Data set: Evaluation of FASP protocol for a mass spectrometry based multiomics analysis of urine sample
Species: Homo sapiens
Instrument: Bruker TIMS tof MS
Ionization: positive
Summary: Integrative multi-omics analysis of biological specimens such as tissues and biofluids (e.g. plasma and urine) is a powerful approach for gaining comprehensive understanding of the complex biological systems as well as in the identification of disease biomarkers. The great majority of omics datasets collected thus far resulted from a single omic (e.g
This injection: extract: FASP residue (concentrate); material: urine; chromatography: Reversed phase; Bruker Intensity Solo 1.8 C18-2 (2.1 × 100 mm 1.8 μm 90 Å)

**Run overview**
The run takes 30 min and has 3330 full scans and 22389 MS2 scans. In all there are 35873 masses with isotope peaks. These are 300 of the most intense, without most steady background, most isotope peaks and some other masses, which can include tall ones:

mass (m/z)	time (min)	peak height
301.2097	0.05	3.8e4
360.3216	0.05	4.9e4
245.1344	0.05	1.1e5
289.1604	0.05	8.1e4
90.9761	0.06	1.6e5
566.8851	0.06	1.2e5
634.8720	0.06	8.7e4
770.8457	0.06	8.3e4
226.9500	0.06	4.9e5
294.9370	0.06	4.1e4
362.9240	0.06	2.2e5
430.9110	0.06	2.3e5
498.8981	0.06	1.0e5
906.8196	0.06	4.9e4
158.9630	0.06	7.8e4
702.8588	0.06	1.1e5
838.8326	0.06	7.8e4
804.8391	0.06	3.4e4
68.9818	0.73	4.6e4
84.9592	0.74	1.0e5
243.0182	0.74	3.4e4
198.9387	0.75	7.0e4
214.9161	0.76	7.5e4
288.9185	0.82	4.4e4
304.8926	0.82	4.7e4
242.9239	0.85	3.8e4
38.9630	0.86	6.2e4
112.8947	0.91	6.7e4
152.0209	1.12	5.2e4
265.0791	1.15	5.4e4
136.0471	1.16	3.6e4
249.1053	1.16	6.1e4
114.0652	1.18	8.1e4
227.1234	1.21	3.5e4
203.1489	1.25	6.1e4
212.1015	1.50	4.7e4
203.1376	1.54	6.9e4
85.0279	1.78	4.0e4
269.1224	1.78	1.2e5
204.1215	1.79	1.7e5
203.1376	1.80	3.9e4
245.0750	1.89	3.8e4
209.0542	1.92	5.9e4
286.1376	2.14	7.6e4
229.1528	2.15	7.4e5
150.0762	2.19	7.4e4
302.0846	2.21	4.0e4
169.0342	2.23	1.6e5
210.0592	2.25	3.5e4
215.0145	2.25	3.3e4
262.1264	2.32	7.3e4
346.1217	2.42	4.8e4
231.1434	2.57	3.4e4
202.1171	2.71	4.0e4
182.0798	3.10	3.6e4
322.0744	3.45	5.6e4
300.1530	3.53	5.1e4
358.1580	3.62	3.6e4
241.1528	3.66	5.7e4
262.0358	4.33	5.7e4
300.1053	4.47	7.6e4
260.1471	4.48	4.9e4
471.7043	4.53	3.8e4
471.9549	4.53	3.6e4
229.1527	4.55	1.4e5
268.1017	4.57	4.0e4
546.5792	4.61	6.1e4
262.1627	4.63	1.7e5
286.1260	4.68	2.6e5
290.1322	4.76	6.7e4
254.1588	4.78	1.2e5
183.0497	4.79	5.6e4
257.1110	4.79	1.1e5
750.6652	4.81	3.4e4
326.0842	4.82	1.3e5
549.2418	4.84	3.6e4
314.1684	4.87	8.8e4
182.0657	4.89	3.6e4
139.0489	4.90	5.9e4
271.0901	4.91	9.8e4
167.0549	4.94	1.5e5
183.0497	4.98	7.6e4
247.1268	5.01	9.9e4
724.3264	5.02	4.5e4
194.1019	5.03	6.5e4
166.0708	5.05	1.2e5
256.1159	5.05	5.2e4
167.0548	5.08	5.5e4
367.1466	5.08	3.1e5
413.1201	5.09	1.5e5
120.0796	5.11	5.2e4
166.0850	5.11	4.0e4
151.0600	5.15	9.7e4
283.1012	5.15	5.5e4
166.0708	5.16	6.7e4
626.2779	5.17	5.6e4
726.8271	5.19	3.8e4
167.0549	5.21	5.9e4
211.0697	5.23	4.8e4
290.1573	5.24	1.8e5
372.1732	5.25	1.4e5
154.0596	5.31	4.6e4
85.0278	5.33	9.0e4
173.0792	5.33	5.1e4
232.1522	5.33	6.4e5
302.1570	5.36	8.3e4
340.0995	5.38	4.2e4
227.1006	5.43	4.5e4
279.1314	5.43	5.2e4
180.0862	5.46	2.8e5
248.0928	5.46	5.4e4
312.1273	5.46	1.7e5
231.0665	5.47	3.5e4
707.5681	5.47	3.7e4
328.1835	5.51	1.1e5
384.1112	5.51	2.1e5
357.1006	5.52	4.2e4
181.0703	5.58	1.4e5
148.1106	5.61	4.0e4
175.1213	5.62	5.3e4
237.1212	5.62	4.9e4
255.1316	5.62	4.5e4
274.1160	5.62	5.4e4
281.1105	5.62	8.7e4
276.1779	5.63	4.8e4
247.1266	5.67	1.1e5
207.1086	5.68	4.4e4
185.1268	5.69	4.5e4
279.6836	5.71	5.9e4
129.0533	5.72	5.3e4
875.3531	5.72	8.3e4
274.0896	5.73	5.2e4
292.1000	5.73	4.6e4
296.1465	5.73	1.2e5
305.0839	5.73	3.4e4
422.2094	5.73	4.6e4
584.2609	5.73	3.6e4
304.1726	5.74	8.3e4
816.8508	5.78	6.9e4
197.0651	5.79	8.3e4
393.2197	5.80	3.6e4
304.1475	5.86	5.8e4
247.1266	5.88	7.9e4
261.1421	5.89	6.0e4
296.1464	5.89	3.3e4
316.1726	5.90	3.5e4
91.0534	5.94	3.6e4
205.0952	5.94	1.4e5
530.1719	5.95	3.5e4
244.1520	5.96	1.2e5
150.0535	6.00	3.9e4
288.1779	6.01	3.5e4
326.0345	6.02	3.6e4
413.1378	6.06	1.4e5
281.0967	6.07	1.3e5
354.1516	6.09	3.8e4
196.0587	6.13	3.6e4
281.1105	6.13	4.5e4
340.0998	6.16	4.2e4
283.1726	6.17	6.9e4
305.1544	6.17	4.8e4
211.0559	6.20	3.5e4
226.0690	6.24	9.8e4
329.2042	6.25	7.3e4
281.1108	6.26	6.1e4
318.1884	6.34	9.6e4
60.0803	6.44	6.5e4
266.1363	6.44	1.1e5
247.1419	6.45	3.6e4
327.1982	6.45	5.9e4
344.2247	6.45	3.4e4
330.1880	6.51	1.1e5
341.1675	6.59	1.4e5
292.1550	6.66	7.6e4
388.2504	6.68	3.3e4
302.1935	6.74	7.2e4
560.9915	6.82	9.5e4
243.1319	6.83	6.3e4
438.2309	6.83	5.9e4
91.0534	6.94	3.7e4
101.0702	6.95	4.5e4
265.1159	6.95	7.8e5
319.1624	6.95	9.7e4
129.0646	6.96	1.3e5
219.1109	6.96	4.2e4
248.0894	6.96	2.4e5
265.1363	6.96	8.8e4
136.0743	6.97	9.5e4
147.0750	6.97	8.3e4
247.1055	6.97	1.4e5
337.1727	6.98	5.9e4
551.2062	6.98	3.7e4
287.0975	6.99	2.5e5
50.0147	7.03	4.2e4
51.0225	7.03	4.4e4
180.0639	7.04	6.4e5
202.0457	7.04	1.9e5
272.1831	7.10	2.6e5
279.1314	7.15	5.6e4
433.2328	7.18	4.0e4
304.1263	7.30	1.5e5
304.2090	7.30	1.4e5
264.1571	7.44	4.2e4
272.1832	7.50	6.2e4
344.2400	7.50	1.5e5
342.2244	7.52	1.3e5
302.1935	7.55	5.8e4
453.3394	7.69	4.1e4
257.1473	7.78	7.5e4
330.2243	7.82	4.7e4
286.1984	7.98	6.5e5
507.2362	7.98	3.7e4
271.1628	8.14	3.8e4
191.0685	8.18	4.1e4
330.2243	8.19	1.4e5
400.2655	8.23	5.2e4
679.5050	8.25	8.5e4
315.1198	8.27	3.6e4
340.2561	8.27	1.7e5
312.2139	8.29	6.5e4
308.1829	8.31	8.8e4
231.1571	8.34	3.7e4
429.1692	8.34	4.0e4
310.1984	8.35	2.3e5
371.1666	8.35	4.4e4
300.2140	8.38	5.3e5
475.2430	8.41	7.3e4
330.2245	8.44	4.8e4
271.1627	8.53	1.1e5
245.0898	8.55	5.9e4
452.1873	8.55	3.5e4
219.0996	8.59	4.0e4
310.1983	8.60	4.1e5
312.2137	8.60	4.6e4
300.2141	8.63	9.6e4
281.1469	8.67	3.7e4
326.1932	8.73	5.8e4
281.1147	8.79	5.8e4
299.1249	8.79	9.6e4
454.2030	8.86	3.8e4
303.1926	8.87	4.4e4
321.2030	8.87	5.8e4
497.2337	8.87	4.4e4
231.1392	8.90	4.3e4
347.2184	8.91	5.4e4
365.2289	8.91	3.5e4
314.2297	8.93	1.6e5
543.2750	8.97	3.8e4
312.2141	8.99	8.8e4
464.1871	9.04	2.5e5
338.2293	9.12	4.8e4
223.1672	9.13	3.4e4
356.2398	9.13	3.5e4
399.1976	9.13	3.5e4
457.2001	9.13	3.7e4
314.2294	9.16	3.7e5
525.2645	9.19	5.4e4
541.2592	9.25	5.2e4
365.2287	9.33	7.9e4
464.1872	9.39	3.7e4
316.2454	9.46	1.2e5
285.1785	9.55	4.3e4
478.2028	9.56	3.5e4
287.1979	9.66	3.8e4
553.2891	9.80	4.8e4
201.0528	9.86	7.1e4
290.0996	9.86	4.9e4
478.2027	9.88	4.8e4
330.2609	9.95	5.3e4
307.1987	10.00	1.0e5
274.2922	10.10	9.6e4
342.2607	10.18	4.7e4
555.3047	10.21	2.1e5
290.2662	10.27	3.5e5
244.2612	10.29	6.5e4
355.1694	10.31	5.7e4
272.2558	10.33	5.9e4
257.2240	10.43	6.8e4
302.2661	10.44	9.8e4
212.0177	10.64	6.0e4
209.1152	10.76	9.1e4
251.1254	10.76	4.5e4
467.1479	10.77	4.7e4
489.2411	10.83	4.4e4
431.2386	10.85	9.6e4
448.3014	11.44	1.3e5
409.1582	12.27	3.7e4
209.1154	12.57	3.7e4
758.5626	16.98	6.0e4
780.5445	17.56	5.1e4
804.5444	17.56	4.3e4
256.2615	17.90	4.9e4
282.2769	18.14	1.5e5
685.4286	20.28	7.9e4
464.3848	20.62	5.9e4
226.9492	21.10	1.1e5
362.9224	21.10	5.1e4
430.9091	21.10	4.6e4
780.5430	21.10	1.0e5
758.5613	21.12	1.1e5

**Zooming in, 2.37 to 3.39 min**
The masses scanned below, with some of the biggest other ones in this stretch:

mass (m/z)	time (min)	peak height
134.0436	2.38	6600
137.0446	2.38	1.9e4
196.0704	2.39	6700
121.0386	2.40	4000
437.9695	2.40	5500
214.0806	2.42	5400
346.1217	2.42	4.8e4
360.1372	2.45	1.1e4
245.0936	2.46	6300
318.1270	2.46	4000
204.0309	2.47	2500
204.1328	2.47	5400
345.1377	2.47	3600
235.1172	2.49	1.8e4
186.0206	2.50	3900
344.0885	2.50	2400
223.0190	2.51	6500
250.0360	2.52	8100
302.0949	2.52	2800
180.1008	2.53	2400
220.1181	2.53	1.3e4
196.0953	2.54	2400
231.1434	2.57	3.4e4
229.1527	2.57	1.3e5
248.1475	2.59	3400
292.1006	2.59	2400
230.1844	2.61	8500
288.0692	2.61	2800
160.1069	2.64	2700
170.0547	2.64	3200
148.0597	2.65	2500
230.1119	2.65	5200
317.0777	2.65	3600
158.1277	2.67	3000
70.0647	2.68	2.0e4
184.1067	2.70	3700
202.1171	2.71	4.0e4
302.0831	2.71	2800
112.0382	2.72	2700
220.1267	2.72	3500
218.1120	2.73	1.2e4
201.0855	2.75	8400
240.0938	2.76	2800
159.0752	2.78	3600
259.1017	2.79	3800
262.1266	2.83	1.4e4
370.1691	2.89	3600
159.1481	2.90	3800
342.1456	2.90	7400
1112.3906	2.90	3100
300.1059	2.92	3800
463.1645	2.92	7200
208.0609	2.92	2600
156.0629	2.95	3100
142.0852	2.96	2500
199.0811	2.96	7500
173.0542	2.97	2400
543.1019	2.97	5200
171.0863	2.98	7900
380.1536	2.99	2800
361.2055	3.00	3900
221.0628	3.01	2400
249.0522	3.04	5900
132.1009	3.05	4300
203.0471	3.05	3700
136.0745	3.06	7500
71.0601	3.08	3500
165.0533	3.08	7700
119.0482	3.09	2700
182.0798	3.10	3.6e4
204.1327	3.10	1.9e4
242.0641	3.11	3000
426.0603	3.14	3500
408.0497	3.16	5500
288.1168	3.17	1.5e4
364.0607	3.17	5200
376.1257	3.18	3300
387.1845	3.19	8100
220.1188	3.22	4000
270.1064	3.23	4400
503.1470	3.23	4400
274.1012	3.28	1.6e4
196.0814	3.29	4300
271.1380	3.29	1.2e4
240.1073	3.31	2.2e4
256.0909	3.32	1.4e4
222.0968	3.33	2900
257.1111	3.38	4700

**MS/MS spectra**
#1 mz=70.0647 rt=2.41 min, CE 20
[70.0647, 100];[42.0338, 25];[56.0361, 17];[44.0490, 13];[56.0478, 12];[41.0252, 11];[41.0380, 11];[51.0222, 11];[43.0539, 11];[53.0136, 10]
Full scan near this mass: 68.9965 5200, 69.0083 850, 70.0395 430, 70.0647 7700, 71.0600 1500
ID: Ion formula C4H8N+; adduct and structure open. A better scan would help confirm this. Confidence 0.96.
Assigned peaks:
  41.0380 C3H5+ (loss of CH3N)
  42.0338 C2H4N+ (loss of C2H4)
  43.0539 C3H7+ (loss of HCN)
  44.0490 C2H6N+ (loss of C2H2)
  70.0647 C4H8N+ precursor

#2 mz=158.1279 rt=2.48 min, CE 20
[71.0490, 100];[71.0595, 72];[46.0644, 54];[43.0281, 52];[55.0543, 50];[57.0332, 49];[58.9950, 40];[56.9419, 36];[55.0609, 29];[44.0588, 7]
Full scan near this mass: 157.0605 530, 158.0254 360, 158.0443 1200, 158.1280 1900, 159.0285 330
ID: C7H16N3O+; most likely C7H15N3O as [M+H]+. No structure assigned. A better scan would help confirm this. Confidence 0.77. The spectrum may be mixed.
Assigned peaks:
  46.0644 C2H8N+
  55.0543 C4H7+
  57.0332 C3H5O+
  71.0490 C4H7O+ (loss of C3H9N3)
  71.0595 C3H7N2+ (loss of C4H9NO)

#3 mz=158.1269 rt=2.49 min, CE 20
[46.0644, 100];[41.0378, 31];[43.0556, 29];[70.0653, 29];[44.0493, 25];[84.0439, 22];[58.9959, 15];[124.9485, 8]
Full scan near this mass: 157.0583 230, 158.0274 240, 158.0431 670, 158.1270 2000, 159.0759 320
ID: C7H16N3O+; most likely C7H15N3O as [M+H]+. No structure assigned. A better scan would help confirm this. Confidence 0.73.
Assigned peaks:
  41.0378 C3H5+
  44.0493 C2H6N+
  46.0644 C2H8N+
  70.0653 C4H8N+ (loss of C3H8N2O)
  84.0439 C4H6NO+ (loss of C3H10N2)

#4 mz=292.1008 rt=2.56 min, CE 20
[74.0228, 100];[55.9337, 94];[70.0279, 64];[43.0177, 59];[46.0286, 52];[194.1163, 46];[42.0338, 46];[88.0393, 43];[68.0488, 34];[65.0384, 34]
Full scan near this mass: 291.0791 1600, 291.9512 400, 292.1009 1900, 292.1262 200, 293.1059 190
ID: Ion formula probably C11H18NO8+. A better scan would help confirm this. Confidence 0.79.
Assigned peaks:
  42.0338 C2H4N+
  43.0177 C2H3O+
  46.0286 CH4NO+
  65.0384 C5H5+
  68.0488 C4H6N+
  70.0279 C3H4NO+
  74.0228 C2H4NO2+
  88.0393 C3H6NO2+

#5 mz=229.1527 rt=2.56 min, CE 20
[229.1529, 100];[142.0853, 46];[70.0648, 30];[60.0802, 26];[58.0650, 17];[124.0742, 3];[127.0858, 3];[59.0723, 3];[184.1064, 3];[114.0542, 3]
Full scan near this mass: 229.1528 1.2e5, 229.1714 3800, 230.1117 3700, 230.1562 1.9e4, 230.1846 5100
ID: Tentatively Tmap, CC(C(=O)N1CCCC1C(=O)[O-])[N+](C)(C)C (C11H21N2O3, [M]+). Confidence 0.68. Likely class: Carboxylic acids and derivatives.
Structure candidates for C11H20N2O3 [M]+, most likely first:
  0.68 Tmap, CC(C(=O)N1CCCC1C(=O)[O-])[N+](C)(C)C
  0.32 other
Assigned peaks:
  58.0650 C3H8N+
  60.0802 C3H10N+
  70.0648 C4H8N+
  114.0542 C5H8NO2+
  124.0742 C7H10NO+
  127.0858 C6H11N2O+
  142.0853 C7H12NO2+ (loss of C4H9NO)
  229.1529 C11H21N2O3+ precursor

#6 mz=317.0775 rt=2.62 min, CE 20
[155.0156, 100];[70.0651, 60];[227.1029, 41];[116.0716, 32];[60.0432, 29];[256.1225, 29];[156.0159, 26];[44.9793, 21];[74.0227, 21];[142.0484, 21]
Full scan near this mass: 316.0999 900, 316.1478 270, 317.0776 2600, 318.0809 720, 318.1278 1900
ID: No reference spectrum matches. No formula scored well. Low-mass fragments fit 142.0484 C6H8NO3+, 74.0227 C2H4NO2+, 70.0651 C4H8N+. Commonly read as 70.0651 (proline immonium), though other structures fit.

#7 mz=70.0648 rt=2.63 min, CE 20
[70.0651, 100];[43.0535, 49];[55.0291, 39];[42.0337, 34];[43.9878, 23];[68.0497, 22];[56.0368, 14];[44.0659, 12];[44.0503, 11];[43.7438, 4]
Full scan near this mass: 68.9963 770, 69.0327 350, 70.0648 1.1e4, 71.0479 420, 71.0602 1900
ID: Ion formula C4H8N+; adduct and structure open. A better scan would help confirm this.

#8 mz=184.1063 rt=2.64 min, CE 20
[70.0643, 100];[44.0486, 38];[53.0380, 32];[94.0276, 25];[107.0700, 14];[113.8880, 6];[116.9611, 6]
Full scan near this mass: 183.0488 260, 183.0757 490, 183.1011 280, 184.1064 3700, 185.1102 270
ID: Ion formula C8H14N3O2+; adduct and structure open. Confidence 0.93.
Assigned peaks:
  44.0486 C2H6N+
  53.0380 C4H5+
  70.0643 C4H8N+
  94.0276 C5H4NO+ (loss of C3H10N2O)

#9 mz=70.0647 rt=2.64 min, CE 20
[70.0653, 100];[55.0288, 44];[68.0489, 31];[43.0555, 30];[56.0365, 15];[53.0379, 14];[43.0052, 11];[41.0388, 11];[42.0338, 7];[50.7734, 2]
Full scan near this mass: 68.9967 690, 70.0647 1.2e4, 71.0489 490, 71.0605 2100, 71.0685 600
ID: Ion formula C4H8N+; adduct and structure open. A better scan would help confirm this.

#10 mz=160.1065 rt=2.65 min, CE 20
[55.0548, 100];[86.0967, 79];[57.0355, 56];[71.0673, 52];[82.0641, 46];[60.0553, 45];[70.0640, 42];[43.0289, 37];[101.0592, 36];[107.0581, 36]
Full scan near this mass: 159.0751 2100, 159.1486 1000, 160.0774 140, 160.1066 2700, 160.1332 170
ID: C6H14N3O2+; most likely C6H13N3O2 as [M+H]+. No structure assigned. A better scan would help confirm this. Confidence 0.93.
Structure candidates for C6H13N3O2 [M+H]+, most likely first:
  0.26 delta-guanidinovaleric acid, N=C(N)NCCCCC(=O)O
  0.74 other
Assigned peaks:
  55.0548 C4H7+
  70.0640 C4H8N+ (loss of C2H6N2O2)
  82.0641 C5H8N+ (loss of CH6N2O2)
  86.0967 C5H12N+ (loss of CH2N2O2)
  101.0592 C5H9O2+ (loss of CH5N3)

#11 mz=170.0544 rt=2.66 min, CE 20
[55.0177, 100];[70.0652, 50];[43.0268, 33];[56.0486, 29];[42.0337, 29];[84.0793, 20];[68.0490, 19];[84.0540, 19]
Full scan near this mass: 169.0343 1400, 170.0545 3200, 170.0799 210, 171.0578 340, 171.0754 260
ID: Ion formula probably C6H8N3O3+. Confidence 0.65.
Assigned peaks:
  42.0337 C2H4N+
  55.0177 C3H3O+
  56.0486 C3H6N+
  68.0490 C4H6N+
  70.0652 C4H8N+ (loss of C2N2O3)

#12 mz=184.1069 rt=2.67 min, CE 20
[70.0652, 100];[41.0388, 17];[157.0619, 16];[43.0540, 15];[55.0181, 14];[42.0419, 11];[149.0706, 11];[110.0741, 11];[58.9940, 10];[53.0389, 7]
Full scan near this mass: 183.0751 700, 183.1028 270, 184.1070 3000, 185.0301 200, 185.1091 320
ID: Ion formula C8H14N3O2+; adduct and structure open. A better scan would help confirm this. Confidence 0.91.
Assigned peaks:
  41.0388 C3H5+
  43.0540 C3H7+
  53.0389 C4H5+
  55.0181 C3H3O+
  70.0652 C4H8N+
  149.0706 C8H9N2O+ (loss of H2O + NH3)

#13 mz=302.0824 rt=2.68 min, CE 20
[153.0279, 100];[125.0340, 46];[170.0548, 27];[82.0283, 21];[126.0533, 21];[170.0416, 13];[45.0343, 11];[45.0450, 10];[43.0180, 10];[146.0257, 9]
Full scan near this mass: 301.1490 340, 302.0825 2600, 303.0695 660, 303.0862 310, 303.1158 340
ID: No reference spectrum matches. No formula scored well. Mass differences fit C5H8O4 to 170.0416, C6H8O6 to 126.0533. Low-mass fragments fit 153.0279 C6H5N2O3+, 82.0283 C4H4NO+, 43.0180 C2H3O+.

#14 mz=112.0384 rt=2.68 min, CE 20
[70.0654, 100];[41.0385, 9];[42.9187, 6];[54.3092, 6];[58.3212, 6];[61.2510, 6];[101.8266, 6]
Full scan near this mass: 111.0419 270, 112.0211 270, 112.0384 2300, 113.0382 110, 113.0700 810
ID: Ion formula C5H6NO2+; adduct and structure open. A better scan would help confirm this. Much of the strong signal is not assigned to this ion.

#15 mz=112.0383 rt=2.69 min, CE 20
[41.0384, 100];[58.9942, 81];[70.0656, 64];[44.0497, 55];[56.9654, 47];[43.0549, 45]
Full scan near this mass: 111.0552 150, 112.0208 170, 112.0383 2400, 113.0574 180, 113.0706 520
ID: Ion formula C5H6NO2+; adduct and structure open. Much of the strong signal is not assigned to this ion.

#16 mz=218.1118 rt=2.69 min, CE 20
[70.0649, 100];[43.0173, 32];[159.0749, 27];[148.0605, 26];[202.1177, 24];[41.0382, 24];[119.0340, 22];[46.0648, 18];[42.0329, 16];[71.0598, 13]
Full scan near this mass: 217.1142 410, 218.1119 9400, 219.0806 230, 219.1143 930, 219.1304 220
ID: Likely Acetylcitrulline, CC(=O)NC(CCCNC(N)=O)C(=O)O (C8H15N3O4, [M+H]+). Confidence 0.71. Likely class: Carboxylic acids and derivatives.
Structure candidates for C8H15N3O4 [M+H]+, most likely first:
  0.71 Acetylcitrulline, CC(=O)NC(CCCNC(N)=O)C(=O)O
  0.29 other
Assigned peaks:
  41.0382 C3H5+
  42.0329 C2H4N+
  43.0173 C2H3O+
  46.0648 C2H8N+
  70.0649 C4H8N+
  71.0598 C3H7N2+
  119.0340 C4H7O4+ (loss of C4H9N3)
  159.0749 C6H11N2O3+ (*C(CCCNC(N)=O)C(=O)O)

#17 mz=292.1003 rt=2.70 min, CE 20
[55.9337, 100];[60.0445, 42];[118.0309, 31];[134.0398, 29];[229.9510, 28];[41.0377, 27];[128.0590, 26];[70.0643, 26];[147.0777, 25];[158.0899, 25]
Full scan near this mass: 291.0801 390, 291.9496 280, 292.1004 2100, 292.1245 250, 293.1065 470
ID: Ion formula probably C11H18NO8+. A better scan would help confirm this. Much of the strong signal is not assigned to this ion.

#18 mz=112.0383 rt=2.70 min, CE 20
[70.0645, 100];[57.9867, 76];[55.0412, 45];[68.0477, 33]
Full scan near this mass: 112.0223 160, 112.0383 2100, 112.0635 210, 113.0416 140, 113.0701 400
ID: Ion formula probably C5H6NO2+. Much of the strong signal is not assigned to this ion.

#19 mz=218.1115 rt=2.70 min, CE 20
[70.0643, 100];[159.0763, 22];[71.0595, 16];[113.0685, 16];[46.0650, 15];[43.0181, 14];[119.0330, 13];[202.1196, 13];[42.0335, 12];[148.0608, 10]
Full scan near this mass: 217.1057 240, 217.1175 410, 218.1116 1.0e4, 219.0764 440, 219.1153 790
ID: Likely Acetylcitrulline, CC(=O)NC(CCCNC(N)=O)C(=O)O (C8H15N3O4, [M+H]+). Confidence 0.71. Likely class: Carboxylic acids and derivatives.
Structure candidates for C8H15N3O4 [M+H]+, most likely first:
  0.71 Acetylcitrulline, CC(=O)NC(CCCNC(N)=O)C(=O)O
  0.29 other
Assigned peaks:
  42.0335 C2H4N+
  43.0181 C2H3O+
  46.0650 C2H8N+
  70.0643 C4H8N+
  71.0595 C3H7N2+
  119.0330 C4H7O4+ (loss of C4H9N3)

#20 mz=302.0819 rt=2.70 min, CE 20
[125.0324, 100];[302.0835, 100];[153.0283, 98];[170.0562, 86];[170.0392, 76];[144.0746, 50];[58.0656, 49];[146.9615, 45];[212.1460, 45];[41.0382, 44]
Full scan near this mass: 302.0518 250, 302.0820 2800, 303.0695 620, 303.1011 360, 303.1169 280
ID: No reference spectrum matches. No formula scored well. Low-mass fragments fit 41.0382 C3H5+.

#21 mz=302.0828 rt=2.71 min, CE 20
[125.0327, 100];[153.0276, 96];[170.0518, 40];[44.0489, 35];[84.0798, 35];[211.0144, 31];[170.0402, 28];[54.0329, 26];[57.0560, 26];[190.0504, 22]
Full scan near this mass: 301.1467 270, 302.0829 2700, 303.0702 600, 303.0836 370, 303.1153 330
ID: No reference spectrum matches. No formula scored well. Low-mass fragments fit 84.0798 C5H10N+, 44.0489 C2H6N+. Commonly read as 84.0798 (lysine or pipecolate immonium), though other structures fit.

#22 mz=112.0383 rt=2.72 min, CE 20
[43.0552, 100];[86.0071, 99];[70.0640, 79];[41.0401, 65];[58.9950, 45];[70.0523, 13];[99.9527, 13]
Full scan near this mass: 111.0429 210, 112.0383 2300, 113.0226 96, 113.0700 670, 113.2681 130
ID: Ion formula probably C5H6NO2+. Much of the strong signal is not assigned to this ion.

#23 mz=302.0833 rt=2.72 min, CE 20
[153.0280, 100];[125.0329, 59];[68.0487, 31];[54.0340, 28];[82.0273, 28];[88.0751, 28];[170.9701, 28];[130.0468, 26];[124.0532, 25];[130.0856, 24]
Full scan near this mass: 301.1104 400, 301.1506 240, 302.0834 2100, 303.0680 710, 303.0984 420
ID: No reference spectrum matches. No formula scored well. Low-mass fragments fit 153.0280 C6H5N2O3+, 130.0856 C6H12NO2+, 88.0751 C4H10NO+, 68.0487 C4H6N+.

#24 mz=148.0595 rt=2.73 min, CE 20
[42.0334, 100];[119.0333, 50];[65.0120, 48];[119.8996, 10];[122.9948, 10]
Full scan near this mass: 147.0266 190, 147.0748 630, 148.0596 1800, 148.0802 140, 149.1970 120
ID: Ion formula probably C5H10NO4+. Possibly formed in the source. Confidence 0.89.
Assigned peaks:
  42.0334 C2H4N+
  119.0333 C4H7O4+ (loss of CH3N)

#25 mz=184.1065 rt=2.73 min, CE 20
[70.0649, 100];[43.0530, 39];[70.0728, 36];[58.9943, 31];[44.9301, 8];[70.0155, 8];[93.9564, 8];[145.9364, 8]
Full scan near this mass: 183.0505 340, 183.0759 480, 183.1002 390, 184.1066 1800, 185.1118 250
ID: Ion formula probably C8H14N3O2+. Confidence 0.65.
Structure candidates for C8H13N3O2 [M+H]+, most likely first:
  0.13 C=C(NC(=O)C1CCCN1)C(N)=O (in silico)
  0.87 other
Assigned peaks:
  43.0530 C3H7+
  70.0649 C4H8N+

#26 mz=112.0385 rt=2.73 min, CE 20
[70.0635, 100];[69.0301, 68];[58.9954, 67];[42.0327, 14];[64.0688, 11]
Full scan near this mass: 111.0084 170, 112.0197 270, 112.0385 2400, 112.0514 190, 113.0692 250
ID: Ion formula C5H6NO2+; adduct and structure open. A better scan would help confirm this. Much of the strong signal is not assigned to this ion.

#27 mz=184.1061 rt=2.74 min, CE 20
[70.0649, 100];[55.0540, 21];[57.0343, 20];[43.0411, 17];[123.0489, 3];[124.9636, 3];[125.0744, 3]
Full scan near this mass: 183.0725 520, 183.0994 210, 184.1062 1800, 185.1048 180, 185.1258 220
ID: Ion formula probably C8H14N3O2+. Confidence 0.65.
Assigned peaks:
  55.0540 C4H7+
  70.0649 C4H8N+

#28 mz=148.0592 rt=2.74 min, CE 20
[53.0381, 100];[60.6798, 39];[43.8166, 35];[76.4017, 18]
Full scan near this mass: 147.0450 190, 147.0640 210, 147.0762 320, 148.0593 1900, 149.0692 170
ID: Ion formula probably C5H10NO4+. Possibly formed in the source. Confidence 0.83.
Assigned peaks:
  53.0381 C4H5+ (loss of CH5NO4)

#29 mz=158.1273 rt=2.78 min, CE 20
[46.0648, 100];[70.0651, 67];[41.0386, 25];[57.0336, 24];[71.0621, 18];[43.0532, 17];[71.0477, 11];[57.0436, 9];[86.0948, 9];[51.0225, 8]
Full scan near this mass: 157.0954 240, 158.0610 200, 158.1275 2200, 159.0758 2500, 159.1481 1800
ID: C7H16N3O+; most likely C7H15N3O as [M+H]+. No structure assigned. Confidence 0.72.
Assigned peaks:
  41.0386 C3H5+
  43.0532 C3H7+
  46.0648 C2H8N+
  51.0225 C4H3+
  57.0336 C3H5O+
  57.0436 C2H5N2+
  70.0651 C4H8N+ (loss of C3H8N2O)
  86.0948 C5H12N+ (loss of C2H4N2O)

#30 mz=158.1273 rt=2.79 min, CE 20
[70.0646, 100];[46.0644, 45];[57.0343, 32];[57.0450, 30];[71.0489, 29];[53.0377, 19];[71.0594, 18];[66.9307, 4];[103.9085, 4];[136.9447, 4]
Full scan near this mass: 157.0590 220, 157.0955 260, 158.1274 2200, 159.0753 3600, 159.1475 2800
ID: C7H16N3O+; most likely C7H15N3O as [M+H]+. No structure assigned. Confidence 0.88.
Assigned peaks:
  46.0644 C2H8N+
  53.0377 C4H5+
  57.0450 C2H5N2+
  70.0646 C4H8N+ (loss of C3H8N2O)
  71.0489 C4H7O+ (loss of C3H9N3)
  71.0594 C3H7N2+ (loss of C4H9NO)

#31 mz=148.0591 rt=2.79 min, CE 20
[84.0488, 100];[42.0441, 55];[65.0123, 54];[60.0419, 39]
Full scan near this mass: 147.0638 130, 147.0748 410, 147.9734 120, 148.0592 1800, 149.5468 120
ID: Ion formula probably C5H10NO4+. Much of the strong signal is not assigned to this ion.

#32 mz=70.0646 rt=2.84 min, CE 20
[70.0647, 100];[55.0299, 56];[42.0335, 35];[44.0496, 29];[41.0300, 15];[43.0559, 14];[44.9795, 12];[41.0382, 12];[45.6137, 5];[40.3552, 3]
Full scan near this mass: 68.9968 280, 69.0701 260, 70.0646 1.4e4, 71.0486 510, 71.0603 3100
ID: Ion formula C4H8N+; adduct and structure open. A better scan would help confirm this.

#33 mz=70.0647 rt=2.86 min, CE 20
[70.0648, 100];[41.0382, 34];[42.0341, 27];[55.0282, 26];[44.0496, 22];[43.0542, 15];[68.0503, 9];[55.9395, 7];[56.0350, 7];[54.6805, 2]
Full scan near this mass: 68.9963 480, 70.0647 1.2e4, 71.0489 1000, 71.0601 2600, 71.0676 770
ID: Ion formula C4H8N+; adduct and structure open. A better scan would help confirm this. Confidence 0.96.
Assigned peaks:
  41.0382 C3H5+ (loss of CH3N)
  42.0341 C2H4N+ (loss of C2H4)
  43.0542 C3H7+ (loss of HCN)
  44.0496 C2H6N+ (loss of C2H2)
  70.0648 C4H8N+ precursor

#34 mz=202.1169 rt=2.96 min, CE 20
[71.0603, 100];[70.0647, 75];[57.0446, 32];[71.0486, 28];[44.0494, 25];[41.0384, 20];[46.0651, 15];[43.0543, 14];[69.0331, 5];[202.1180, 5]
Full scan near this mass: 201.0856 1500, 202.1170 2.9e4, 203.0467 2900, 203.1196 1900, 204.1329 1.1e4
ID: C8H16N3O3+; most likely C8H15N3O3 as [M+H]+. No structure assigned. Confidence 0.98. Likely class: Carboxylic acids and derivatives.
Structure candidates for C8H15N3O3 [M+H]+, most likely first:
  0.35 2-Oxo-5-(3,3-dimethylguanidine-1-yl)pentanoic acid, CN(C)C(N)=NCCCC(=O)C(=O)O
  0.26 5-(3,3'-dimethylguanidino)-2-oxopentanoate, CN=C(NC)NCCCC(=O)C(=O)O
  0.05 CN(C)NC=NCCCC(=O)C(=O)O
  0.34 other
Assigned peaks:
  41.0384 C3H5+
  43.0543 C3H7+
  44.0494 C2H6N+
  46.0651 C2H8N+
  57.0446 C2H5N2+
  69.0331 C4H5O+
  70.0647 C4H8N+
  71.0486 C4H7O+
  71.0603 C3H7N2+
  202.1180 C8H16N3O3+ precursor

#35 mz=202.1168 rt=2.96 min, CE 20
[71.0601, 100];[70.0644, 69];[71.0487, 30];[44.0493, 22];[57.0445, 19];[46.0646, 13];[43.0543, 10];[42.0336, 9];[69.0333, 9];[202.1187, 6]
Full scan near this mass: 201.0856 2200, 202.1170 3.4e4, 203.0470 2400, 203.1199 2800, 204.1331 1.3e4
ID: Ion formula C8H16N3O3+; adduct and structure open. Confidence 1.00. Likely class: Carboxylic acids and derivatives.
Assigned peaks:
  42.0336 C2H4N+
  43.0543 C3H7+
  44.0493 C2H6N+
  46.0646 C2H8N+
  57.0445 C2H5N2+
  69.0333 C4H5O+
  70.0644 C4H8N+
  71.0487 C4H7O+
  71.0601 C3H7N2+
  202.1187 C8H16N3O3+ precursor

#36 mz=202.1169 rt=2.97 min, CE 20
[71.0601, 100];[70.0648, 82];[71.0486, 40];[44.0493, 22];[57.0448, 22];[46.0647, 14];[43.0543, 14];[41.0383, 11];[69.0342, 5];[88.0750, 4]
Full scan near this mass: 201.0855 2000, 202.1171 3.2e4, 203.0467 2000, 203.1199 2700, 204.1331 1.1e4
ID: Ion formula C8H16N3O3+; adduct and structure open. Confidence 1.00. Likely class: Carboxylic acids and derivatives.
Assigned peaks:
  41.0383 C3H5+
  43.0543 C3H7+
  44.0493 C2H6N+
  46.0647 C2H8N+
  57.0448 C2H5N2+
  70.0648 C4H8N+
  71.0486 C4H7O+
  71.0601 C3H7N2+
  88.0750 C4H10NO+

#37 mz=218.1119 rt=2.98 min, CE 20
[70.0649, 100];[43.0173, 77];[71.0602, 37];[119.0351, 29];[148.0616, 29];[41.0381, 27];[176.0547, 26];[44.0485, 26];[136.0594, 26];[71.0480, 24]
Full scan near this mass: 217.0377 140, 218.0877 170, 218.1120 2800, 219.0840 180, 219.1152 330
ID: Tentatively Acetylcitrulline, CC(=O)NC(CCCNC(N)=O)C(=O)O (C8H15N3O4, [M+H]+). Confidence 0.56.
Structure candidates for C8H15N3O4 [M+H]+, most likely first:
  0.56 Acetylcitrulline, CC(=O)NC(CCCNC(N)=O)C(=O)O
  0.44 other
Assigned peaks:
  41.0381 C3H5+
  43.0173 C2H3O+
  44.0485 C2H6N+
  70.0649 C4H8N+
  71.0480 C4H7O+
  71.0602 C3H7N2+
  119.0351 C7H5NO+•
  136.0594 C4H10NO4+ (loss of C4H6N2)
  148.0616 C8H8N2O+•

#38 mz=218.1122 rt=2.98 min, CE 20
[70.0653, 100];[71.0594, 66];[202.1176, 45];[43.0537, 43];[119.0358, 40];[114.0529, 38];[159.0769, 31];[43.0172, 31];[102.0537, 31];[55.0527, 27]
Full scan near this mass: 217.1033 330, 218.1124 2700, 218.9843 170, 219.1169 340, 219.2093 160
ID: Tentatively Acetylcitrulline, CC(=O)NC(CCCNC(N)=O)C(=O)O (C8H15N3O4, [M+H]+). Confidence 0.65. Likely class: Carboxylic acids and derivatives. A better scan would help confirm this.
Structure candidates for C8H15N3O4 [M+H]+, most likely first:
  0.65 Acetylcitrulline, CC(=O)NC(CCCNC(N)=O)C(=O)O
  0.35 other
Assigned peaks:
  43.0172 C2H3O+
  43.0537 C3H7+
  70.0653 C4H8N+
  71.0594 C3H7N2+
  102.0537 C4H8NO2+
  119.0358 C7H5NO+•

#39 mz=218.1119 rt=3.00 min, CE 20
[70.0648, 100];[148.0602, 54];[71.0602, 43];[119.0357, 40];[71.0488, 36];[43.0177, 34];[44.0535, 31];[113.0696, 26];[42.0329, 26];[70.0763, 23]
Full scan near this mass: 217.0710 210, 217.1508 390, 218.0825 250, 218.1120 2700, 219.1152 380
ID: Ion formula probably C8H16N3O4+. Confidence 0.71. Likely class: Carboxylic acids and derivatives.
Structure candidates for C8H15N3O4 [M+H]+, most likely first:
  0.30 Acetylcitrulline, CC(=O)NC(CCCNC(N)=O)C(=O)O
  0.70 other
Assigned peaks:
  42.0329 C2H4N+
  43.0177 C2H3O+
  70.0648 C4H8N+
  71.0488 C4H7O+
  71.0602 C3H7N2+
  113.0696 C5H9N2O+
  119.0357 C7H5NO+•
  148.0602 C5H10NO4+ (loss of C3H6N2)

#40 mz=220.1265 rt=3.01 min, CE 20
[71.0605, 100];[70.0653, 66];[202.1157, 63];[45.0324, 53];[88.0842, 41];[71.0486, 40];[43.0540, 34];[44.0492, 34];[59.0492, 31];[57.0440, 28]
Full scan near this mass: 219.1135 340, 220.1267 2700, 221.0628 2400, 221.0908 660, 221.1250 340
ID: Ion formula probably C8H18N3O4+. Another ion of the same compound would help confirm this. Confidence 0.65.
Assigned peaks:
  43.0540 C3H7+
  44.0492 C2H6N+
  45.0324 C2H5O+
  57.0440 C2H5N2+
  59.0492 C3H7O+
  70.0653 C4H8N+
  71.0486 C4H7O+
  71.0605 C3H7N2+

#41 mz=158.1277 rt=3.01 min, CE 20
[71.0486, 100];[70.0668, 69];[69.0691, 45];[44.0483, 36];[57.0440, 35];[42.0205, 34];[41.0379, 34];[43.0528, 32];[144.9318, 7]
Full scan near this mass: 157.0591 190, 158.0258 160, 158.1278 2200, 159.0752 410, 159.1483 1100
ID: Ion formula C7H16N3O+; adduct and structure open. A better scan would help confirm this. Confidence 0.91.
Assigned peaks:
  41.0379 C3H5+
  44.0483 C2H6N+
  57.0440 C2H5N2+
  69.0691 C5H9+ (loss of C2H7N3O)
  71.0486 C4H7O+ (loss of C3H9N3)

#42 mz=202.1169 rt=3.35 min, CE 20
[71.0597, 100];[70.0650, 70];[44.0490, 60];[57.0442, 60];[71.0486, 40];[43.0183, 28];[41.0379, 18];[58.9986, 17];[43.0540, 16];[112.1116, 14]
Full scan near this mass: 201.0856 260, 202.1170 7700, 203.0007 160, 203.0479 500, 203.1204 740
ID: C8H16N3O3+; most likely C8H15N3O3 as [M+H]+. No structure assigned. Confidence 0.95. Likely class: Carboxylic acids and derivatives.
Structure candidates for C8H15N3O3 [M+H]+, most likely first:
  0.34 2-Oxo-5-(3,3-dimethylguanidine-1-yl)pentanoic acid, CN(C)C(N)=NCCCC(=O)C(=O)O
  0.26 5-(3,3'-dimethylguanidino)-2-oxopentanoate, CN=C(NC)NCCCC(=O)C(=O)O
  0.05 CN(C)NC=NCCCC(=O)C(=O)O
  0.35 other
Assigned peaks:
  41.0379 C3H5+
  43.0183 C2H3O+
  43.0540 C3H7+
  44.0490 C2H6N+
  57.0442 C2H5N2+
  70.0650 C4H8N+
  71.0486 C4H7O+
  71.0597 C3H7N2+
  112.1116 C7H14N+ (loss of CH2N2O3)

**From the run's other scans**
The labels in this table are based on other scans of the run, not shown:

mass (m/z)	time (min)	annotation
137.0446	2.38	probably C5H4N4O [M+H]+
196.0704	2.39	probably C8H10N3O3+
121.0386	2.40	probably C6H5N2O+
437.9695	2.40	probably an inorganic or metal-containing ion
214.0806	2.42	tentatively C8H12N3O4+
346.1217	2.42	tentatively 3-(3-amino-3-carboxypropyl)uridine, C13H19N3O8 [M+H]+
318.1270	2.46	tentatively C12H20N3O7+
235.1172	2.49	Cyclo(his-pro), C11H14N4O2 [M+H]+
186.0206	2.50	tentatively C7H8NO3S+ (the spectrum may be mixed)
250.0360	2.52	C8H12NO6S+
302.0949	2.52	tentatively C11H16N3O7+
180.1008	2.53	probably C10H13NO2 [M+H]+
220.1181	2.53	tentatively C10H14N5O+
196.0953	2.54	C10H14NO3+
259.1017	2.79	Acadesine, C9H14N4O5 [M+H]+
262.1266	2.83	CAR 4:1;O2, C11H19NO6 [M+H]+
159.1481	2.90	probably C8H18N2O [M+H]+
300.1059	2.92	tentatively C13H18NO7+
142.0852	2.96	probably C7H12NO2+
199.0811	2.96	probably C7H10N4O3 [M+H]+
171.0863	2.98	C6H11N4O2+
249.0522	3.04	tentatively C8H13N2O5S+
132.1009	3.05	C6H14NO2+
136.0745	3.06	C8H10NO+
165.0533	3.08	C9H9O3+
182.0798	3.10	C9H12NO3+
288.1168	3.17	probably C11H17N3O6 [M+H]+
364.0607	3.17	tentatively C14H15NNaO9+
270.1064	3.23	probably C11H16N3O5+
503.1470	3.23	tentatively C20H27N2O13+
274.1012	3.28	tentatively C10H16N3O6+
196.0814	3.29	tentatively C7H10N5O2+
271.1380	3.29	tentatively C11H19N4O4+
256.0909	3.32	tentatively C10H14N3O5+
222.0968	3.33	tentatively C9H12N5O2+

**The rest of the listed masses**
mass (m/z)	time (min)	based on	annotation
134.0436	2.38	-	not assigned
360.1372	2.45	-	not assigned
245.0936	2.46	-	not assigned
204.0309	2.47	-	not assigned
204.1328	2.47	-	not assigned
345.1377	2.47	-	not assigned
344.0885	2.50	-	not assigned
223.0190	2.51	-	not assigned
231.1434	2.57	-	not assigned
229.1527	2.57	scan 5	tentatively Tmap, C11H21N2O3 [M]+
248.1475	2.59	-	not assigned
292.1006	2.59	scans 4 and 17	tentatively C11H18NO8+
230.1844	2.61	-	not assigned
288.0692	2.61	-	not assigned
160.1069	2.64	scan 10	probably C6H13N3O2 [M+H]+
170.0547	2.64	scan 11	tentatively C6H8N3O3+
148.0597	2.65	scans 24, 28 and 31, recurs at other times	tentatively C5H10NO4+ (perhaps background, or a peak's tail)
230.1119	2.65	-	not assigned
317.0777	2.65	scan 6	not assigned
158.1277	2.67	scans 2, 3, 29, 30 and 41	probably C7H15N3O [M+H]+ (the spectrum may be mixed)
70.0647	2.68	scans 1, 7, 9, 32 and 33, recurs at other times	probably C4H8N+ (perhaps background, or a peak's tail)
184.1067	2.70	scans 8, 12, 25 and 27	C8H14N3O2+
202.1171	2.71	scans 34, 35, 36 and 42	probably C8H15N3O3 [M+H]+
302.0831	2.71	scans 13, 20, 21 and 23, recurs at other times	not assigned (perhaps background, or a peak's tail)
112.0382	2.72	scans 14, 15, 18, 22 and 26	probably C5H6NO2+ (the spectrum may be mixed)
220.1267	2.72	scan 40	tentatively C8H18N3O4+
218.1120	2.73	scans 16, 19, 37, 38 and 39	likely Acetylcitrulline, C8H15N3O4 [M+H]+
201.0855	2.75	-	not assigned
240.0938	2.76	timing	probably [M+Na]+ of the molecule that gives 218.1120 (likely Acetylcitrulline)
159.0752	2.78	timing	probably an in-source fragment of the molecule that gives 218.1120 (likely Acetylcitrulline)
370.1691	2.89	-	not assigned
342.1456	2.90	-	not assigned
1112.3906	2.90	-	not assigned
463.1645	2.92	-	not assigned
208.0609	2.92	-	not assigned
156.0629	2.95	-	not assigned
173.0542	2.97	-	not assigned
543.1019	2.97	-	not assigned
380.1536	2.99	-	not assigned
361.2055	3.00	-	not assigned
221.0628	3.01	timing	probably [M+Na]+ of the molecule that gives 199.0811 (C7H10N4O3)
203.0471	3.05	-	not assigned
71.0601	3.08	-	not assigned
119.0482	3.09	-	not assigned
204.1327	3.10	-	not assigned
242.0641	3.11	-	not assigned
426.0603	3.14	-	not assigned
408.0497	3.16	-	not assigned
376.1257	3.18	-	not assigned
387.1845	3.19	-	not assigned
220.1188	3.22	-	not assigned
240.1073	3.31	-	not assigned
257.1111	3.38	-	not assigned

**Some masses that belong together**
- At 2.73 min, 3 masses probably come from one molecule, likely Acetylcitrulline (C8H15N3O4): 218.1120 [M+H]+, 240.0938 [M+Na]+ and 159.0752 fragment.
- At 2.96 min, 2 masses probably come from one molecule, C7H10N4O3: 199.0811 [M+H]+ and 221.0628 [M+Na]+.